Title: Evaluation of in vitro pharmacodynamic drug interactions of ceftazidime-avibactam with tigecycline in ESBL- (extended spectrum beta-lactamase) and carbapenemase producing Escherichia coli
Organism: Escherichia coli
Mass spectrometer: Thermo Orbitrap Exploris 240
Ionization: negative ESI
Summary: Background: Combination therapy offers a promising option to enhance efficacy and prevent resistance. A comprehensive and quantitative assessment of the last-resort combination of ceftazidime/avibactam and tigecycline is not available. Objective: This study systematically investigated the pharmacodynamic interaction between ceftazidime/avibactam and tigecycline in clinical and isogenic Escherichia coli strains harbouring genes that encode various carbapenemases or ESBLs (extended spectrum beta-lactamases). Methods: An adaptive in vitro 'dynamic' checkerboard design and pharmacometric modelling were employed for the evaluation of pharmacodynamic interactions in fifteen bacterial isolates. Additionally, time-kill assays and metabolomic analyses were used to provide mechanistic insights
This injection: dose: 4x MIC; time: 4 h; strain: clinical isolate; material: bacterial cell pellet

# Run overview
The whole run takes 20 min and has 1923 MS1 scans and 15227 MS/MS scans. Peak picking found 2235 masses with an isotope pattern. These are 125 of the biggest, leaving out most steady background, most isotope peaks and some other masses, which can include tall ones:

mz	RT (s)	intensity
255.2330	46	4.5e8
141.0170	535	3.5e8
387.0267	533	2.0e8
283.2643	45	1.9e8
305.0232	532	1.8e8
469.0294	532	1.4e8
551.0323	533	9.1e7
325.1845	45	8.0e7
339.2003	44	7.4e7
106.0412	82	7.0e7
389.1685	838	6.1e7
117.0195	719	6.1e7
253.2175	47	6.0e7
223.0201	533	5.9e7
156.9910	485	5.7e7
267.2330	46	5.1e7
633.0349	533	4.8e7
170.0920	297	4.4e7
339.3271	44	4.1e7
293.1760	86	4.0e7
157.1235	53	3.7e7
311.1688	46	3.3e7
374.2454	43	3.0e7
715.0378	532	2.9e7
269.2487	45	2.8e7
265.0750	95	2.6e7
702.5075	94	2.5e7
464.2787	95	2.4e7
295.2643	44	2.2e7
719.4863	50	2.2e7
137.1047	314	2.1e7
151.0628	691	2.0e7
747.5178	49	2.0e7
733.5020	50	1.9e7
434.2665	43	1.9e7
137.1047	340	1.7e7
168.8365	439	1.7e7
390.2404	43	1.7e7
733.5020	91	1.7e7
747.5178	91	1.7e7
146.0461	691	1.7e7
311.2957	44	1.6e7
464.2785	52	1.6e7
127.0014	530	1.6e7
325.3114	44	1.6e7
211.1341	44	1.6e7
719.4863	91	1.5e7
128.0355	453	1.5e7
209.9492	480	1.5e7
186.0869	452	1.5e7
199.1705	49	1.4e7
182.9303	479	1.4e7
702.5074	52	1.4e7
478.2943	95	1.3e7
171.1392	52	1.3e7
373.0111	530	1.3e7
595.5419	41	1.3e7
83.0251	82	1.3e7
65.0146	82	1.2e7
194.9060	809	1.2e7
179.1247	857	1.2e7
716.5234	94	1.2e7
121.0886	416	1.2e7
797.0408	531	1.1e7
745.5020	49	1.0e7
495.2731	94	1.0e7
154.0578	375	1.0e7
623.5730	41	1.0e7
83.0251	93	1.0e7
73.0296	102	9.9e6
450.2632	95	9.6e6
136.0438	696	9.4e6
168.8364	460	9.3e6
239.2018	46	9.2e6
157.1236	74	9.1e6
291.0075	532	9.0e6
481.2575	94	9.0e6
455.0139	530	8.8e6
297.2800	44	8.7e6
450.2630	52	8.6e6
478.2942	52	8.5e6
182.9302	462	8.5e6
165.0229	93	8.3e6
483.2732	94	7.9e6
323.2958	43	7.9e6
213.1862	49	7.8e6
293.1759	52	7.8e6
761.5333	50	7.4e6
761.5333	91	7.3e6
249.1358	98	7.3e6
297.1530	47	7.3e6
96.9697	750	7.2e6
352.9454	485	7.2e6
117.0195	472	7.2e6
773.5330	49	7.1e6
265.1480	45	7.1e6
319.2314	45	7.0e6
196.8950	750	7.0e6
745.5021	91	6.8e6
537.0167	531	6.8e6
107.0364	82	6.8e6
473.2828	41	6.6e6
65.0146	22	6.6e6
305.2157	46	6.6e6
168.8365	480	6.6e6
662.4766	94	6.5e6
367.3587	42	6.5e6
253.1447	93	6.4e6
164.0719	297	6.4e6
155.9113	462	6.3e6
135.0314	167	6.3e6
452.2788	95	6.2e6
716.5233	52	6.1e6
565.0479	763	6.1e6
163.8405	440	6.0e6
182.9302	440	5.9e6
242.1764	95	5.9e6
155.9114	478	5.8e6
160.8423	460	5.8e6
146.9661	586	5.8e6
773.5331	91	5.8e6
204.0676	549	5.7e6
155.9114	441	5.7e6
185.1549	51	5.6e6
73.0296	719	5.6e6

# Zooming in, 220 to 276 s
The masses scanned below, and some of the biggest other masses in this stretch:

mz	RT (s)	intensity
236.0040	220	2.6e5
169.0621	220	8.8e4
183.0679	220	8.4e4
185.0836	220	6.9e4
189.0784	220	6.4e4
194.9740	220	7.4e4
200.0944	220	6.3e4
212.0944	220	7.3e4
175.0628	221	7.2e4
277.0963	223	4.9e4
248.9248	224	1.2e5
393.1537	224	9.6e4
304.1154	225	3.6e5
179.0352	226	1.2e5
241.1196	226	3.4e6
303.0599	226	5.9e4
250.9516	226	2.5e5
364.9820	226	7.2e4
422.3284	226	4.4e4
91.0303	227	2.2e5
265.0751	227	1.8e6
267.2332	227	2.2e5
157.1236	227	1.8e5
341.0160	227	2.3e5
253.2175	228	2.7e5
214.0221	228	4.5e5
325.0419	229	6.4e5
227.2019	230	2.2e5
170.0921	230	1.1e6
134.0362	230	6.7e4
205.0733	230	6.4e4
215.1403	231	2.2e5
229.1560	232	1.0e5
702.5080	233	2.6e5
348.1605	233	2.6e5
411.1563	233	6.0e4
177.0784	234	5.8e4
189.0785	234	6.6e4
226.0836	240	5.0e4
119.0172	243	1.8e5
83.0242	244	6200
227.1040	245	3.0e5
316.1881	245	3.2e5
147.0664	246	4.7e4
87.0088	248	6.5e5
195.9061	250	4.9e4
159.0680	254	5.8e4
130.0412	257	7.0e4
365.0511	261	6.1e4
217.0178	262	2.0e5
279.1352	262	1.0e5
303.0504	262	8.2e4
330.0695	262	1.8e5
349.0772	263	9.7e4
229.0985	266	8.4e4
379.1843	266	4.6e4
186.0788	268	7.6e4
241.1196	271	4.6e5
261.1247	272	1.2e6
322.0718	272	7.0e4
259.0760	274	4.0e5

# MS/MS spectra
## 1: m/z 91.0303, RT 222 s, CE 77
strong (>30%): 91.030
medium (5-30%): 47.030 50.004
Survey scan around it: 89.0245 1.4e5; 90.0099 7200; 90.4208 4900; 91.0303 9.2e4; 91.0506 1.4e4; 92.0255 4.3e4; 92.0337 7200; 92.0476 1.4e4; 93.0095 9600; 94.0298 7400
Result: Likely formula C5H4N2 ([M-H]-, ion C5H3N2-). A better scan would help confirm this. Confidence 0.88.
Possible structures for C5H4N2 [M-H]- (probability):
  Pyrrole-2-carbonitrile, N#Cc1ccc[nH]1: 0.39
  1H-pyrrole-3-carbonitrile, N#Cc1cc[nH]c1: 0.09
  none of these: 0.52

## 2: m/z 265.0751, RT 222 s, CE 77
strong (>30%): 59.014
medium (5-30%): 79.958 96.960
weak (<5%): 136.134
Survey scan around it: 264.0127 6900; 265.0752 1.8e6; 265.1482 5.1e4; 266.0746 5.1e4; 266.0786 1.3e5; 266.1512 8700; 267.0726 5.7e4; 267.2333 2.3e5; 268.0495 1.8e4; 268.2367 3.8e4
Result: Ion formula C10H17O6S-; adduct and structure open. A better scan would help confirm this. Confidence 0.92.

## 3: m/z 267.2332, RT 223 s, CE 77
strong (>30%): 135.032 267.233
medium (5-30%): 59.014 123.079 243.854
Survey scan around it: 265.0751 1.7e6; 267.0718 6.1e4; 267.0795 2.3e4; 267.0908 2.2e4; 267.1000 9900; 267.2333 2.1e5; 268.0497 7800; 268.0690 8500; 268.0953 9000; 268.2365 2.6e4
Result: Best ion formula, uncertain: C17H31O2-.

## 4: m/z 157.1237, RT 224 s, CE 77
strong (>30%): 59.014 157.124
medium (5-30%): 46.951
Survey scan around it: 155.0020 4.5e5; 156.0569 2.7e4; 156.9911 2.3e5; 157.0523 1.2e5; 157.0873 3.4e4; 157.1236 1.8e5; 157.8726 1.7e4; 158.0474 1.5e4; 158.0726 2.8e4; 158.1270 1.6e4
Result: Likely formula C9H18O2 ([M-H]-, ion C9H17O2-). A better scan would help confirm this. Confidence 0.78. The spectrum may be mixed.
Possible structures for C9H18O2 [M-H]- (probability):
  Heptyl acetate, CCCCCCCOC(C)=O: 0.26
  none of these: 0.74

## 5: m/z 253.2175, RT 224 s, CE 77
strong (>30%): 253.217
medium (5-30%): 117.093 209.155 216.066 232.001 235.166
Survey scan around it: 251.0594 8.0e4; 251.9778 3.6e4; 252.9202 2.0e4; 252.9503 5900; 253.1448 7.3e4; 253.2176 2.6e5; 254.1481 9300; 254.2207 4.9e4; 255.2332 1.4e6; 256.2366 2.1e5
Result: Ion formula C16H29O2-; adduct and structure open. May be an in-source fragment.

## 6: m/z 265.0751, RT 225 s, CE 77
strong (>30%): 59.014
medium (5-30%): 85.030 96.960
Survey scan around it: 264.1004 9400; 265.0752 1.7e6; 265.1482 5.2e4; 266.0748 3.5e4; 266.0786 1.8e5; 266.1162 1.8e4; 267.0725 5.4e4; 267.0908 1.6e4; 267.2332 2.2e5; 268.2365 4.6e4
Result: Ion formula C10H17O6S-; adduct and structure open. A better scan would help confirm this. Confidence 0.92.

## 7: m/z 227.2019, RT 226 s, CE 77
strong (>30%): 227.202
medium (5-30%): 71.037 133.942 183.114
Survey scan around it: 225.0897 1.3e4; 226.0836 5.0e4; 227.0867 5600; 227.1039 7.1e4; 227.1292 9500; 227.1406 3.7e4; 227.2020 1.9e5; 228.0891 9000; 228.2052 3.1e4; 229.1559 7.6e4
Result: Ion formula C14H27O2-; adduct and structure open.

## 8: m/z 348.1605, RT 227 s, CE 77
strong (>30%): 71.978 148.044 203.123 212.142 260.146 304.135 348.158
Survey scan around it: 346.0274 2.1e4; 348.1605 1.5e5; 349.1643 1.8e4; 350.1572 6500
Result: Tentatively Thr-Val-Met, CSCCC(NC(=O)C(NC(=O)C(N)C(C)O)C(C)C)C(=O)O or a related isomer (C14H27N3O5S, [M-H]-). Confidence 0.67.

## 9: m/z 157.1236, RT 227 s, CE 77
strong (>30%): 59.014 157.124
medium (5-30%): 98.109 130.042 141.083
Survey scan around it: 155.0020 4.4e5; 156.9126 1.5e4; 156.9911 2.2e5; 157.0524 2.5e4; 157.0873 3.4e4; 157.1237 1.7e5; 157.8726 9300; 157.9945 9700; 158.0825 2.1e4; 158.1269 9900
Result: Likely formula C9H18O2 ([M-H]-, ion C9H17O2-). Confidence 0.84. The spectrum may be mixed.
Possible structures for C9H18O2 [M-H]- (probability):
  Heptyl acetate, CCCCCCCOC(C)=O: 0.32
  none of these: 0.68

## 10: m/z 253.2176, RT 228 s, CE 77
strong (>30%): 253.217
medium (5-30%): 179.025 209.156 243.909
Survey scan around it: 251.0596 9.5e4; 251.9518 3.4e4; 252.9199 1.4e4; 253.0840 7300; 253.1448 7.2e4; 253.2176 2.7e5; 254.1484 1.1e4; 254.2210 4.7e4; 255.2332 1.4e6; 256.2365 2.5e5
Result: Ion formula C16H29O2-; adduct and structure open. May be an in-source fragment.

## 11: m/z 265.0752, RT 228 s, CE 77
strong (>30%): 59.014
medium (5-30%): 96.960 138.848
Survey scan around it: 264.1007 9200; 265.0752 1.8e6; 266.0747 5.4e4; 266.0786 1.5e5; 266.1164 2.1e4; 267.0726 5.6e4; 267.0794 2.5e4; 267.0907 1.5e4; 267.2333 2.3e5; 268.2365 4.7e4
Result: Fragments: 96.960 HO4S-, 59.014 C2H3O2-. Likely formula C10H18O6S ([M-H]-, ion C10H17O6S-). Confidence 0.74.

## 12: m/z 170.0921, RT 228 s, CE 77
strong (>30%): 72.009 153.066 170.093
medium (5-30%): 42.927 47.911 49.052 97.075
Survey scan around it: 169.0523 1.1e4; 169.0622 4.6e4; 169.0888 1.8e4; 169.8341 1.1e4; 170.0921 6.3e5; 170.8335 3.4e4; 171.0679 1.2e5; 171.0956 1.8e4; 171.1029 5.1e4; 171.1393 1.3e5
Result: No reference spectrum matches. No confident formula. Losses from the precursor: NH3 to 153.066.

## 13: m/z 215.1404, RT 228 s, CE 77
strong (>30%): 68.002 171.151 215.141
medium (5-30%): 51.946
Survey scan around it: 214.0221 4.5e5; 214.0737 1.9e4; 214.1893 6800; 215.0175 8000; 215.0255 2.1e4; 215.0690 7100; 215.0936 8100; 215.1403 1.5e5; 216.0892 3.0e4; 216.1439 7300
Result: Tentatively Valylvaline, CC(C)C(N)C(=O)NC(C(=O)O)C(C)C or a related isomer (C10H20N2O3, [M-H]-). Confidence 0.63. Class: Carboxylic acids and derivatives. A better scan would help confirm this.

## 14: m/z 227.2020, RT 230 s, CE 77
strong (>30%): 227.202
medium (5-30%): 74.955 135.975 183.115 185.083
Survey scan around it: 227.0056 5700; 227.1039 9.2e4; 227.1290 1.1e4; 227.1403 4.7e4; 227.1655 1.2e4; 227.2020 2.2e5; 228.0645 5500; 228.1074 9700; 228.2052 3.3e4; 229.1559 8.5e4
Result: Ion formula C14H27O2-; adduct and structure open.

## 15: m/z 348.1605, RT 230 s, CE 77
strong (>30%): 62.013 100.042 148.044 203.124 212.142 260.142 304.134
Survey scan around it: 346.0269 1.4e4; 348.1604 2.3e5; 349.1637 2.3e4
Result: Fragments: 304.134 C12H22N3O4S-, 148.044 C5H10NO2S-. Tentatively Thr-Val-Met, CSCCC(NC(=O)C(NC(=O)C(N)C(C)O)C(C)C)C(=O)O or a related isomer (C14H27N3O5S, [M-H]-). Confidence 0.65.

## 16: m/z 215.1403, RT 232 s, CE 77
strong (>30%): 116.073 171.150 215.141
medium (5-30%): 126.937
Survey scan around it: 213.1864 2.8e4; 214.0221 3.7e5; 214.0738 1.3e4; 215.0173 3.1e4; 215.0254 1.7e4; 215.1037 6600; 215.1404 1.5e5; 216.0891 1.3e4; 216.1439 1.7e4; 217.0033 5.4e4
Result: Assigned product ions: 171.150 C9H19N2O-, 116.073 C5H10NO2-. Tentatively Valylvaline, CC(C)C(N)C(=O)NC(C(=O)O)C(C)C or a related isomer (C10H20N2O3, [M-H]-). Confidence 0.68. Class: Carboxylic acids and derivatives.

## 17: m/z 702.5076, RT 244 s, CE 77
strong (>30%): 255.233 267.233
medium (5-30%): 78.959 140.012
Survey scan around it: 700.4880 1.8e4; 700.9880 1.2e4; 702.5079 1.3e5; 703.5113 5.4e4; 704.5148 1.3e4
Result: PE 16:0_17:1, C38H74NO8P, [M-H]-; phosphatidylethanolamine by its class-specific fragments.

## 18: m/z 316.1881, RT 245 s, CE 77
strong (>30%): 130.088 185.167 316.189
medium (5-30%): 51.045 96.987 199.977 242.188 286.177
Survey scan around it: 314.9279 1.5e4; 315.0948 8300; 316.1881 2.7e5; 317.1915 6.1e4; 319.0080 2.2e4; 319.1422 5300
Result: Likely formula C14H27N3O5 ([M-H]-, ion C14H26N3O5-). Confidence 0.98. Class: Carboxylic acids and derivatives.
Possible structures for C14H27N3O5 [M-H]- (probability):
  Ser-Val-Ile, CCC(C)C(NC(=O)C(NC(=O)C(N)CO)C(C)C)C(=O)O: 0.11
  Ser-Val-Leu, CC(C)CC(NC(=O)C(NC(=O)C(N)CO)C(C)C)C(=O)O: 0.07
  none of these: 0.82

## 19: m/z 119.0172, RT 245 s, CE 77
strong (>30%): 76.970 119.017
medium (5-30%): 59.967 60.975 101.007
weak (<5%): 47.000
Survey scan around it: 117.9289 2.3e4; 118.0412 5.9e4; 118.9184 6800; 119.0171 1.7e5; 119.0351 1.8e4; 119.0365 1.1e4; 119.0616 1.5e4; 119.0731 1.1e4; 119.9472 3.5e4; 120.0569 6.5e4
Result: Best ion formula, uncertain: C4H7O2S-. Confidence 0.51. Class: Sulfonyls.

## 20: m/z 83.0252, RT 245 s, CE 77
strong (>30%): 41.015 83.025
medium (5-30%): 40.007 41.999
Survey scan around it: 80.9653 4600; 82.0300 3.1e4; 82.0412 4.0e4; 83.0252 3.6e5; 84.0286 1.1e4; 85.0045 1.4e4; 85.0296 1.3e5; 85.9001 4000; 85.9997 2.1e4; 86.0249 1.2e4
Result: Likely formula C3H4N2O ([M-H]-, ion C3H3N2O-). Confidence 0.96.
Possible structures for C3H4N2O [M-H]- (probability):
  N-cyanoacetamide, CC(=O)NC#N: 0.24
  none of these: 0.76

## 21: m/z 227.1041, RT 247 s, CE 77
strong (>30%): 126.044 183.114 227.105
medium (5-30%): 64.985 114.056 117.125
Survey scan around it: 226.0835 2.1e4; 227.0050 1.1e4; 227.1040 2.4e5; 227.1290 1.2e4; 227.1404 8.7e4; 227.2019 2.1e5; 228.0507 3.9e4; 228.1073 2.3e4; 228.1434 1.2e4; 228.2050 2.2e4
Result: Likely formula C10H16N2O4 ([M-H]-, ion C10H15N2O4-). Confidence 0.93.

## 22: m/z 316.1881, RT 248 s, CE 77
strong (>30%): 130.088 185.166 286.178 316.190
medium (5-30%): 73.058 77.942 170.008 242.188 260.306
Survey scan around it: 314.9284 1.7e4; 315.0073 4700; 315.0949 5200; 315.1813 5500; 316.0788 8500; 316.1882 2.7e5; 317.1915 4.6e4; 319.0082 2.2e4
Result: Assigned product ions: 185.166 C10H21N2O-, 130.088 C6H12NO2-. Likely formula C14H27N3O5 ([M-H]-, ion C14H26N3O5-). Confidence 0.97. Class: Carboxylic acids and derivatives.
Possible structures for C14H27N3O5 [M-H]- (probability):
  Ser-Val-Ile, CCC(C)C(NC(=O)C(NC(=O)C(N)CO)C(C)C)C(=O)O: 0.11
  Ser-Val-Leu, CC(C)CC(NC(=O)C(NC(=O)C(N)CO)C(C)C)C(=O)O: 0.07
  none of these: 0.82

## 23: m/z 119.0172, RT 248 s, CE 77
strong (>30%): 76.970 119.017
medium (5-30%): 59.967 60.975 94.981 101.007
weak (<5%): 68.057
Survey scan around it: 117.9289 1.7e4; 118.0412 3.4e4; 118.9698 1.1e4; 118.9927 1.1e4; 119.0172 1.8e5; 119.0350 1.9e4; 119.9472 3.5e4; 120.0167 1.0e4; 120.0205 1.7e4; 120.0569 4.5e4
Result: Best ion formula, uncertain: C4H7O2S-. Confidence 0.51. Class: Sulfonyls.

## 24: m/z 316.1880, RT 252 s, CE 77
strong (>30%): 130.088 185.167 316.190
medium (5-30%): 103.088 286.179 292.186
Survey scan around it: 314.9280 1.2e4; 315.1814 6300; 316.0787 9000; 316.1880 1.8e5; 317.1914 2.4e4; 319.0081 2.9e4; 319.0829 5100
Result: Fragment formulas: 130.088 C6H12NO2-, 103.088 C4H11N2O-. Likely formula C14H27N3O5 ([M-H]-, ion C14H26N3O5-). Confidence 1.00. Class: Carboxylic acids and derivatives.
Possible structures for C14H27N3O5 [M-H]- (probability):
  Ser-Val-Ile, CCC(C)C(NC(=O)C(NC(=O)C(N)CO)C(C)C)C(=O)O: 0.13
  Ser-Val-Leu, CC(C)CC(NC(=O)C(NC(=O)C(N)CO)C(C)C)C(=O)O: 0.12
  none of these: 0.75

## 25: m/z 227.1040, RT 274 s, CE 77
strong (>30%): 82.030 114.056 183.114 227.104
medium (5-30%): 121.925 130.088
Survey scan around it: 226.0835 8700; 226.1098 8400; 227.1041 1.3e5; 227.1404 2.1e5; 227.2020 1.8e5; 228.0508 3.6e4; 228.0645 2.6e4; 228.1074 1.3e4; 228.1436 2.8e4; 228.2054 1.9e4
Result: Likely formula C10H16N2O4 ([M-H]-, ion C10H15N2O4-). Confidence 0.86. The spectrum may be mixed.
Possible structures for C10H16N2O4 [M-H]- (probability):
  Pyroglutamylvaline, CC(C)C(NC(=O)C1CCC(=O)N1)C(=O)O: 0.29
  none of these: 0.71

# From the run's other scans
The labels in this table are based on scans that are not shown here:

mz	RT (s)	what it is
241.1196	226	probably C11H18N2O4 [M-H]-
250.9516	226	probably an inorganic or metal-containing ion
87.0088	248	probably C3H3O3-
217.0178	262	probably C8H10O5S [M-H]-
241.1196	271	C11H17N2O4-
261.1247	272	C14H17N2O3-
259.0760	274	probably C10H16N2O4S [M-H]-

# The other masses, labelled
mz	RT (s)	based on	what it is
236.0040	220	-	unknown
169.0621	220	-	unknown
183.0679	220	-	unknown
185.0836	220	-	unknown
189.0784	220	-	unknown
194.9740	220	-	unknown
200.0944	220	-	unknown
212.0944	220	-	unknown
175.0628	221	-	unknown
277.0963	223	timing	probably [M+Cl]- of the molecule that gives 241.1196 (C11H18N2O4)
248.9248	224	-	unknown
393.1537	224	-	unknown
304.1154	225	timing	probably [M+NO3]- of the molecule that gives 241.1196 (C11H18N2O4)
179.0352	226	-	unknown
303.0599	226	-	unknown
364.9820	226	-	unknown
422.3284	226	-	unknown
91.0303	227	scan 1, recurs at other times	probably C5H4N2 [M-H]- (perhaps background, or a peak's tail)
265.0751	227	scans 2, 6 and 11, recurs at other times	probably C10H18O6S [M-H]- (perhaps background, or a peak's tail)
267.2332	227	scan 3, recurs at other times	tentatively C17H31O2- (perhaps background, or a peak's tail)
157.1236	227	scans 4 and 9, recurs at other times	probably C9H18O2 [M-H]- (the spectrum may be mixed) (perhaps background, or a peak's tail)
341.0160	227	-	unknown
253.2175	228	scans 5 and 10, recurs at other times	probably C16H29O2- (perhaps background, or a peak's tail)
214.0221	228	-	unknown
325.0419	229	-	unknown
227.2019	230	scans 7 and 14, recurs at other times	probably C14H27O2- (perhaps background, or a peak's tail)
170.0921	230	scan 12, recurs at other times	unknown (perhaps background, or a peak's tail)
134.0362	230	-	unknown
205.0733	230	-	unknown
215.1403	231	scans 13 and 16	tentatively Valylvaline or an isomer, C10H20N2O3 [M-H]-
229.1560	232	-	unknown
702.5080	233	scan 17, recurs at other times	PE 16:0_17:1, C38H74NO8P [M-H]- (perhaps background, or a peak's tail)
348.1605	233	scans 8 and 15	tentatively Thr-Val-Met or an isomer, C14H27N3O5S [M-H]-
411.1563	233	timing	probably [M+NO3]- of the molecule that gives 348.1605 (tentatively Thr-Val-Met or an isomer)
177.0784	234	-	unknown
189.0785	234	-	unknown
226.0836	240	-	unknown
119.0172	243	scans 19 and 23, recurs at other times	tentatively C4H7O2S- (perhaps background, or a peak's tail)
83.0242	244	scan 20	probably C3H4N2O [M-H]-
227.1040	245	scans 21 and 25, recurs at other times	probably C10H16N2O4 [M-H]- (perhaps background, or a peak's tail)
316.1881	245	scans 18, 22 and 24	probably C14H27N3O5 [M-H]-
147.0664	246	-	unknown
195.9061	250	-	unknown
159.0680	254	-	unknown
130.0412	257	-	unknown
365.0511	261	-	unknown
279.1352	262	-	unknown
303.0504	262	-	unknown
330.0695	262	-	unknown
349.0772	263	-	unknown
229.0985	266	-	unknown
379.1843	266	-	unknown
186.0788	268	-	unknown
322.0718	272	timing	probably [M+NO3]- of the molecule that gives 259.0760 (C10H16N2O4S)

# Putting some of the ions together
- At 226 s, 3 masses probably come from one molecule, C11H18N2O4: 241.1196 [M-H]-, 277.0963 [M+Cl]- and 304.1154 [M+NO3]-.
- At 233 s, 2 masses probably come from one molecule, tentatively Thr-Val-Met or an isomer (C14H27N3O5S): 348.1605 [M-H]- and 411.1563 [M+NO3]-.
- At 274 s, 2 masses probably come from one molecule, C10H16N2O4S: 259.0760 [M-H]- and 322.0718 [M+NO3]-.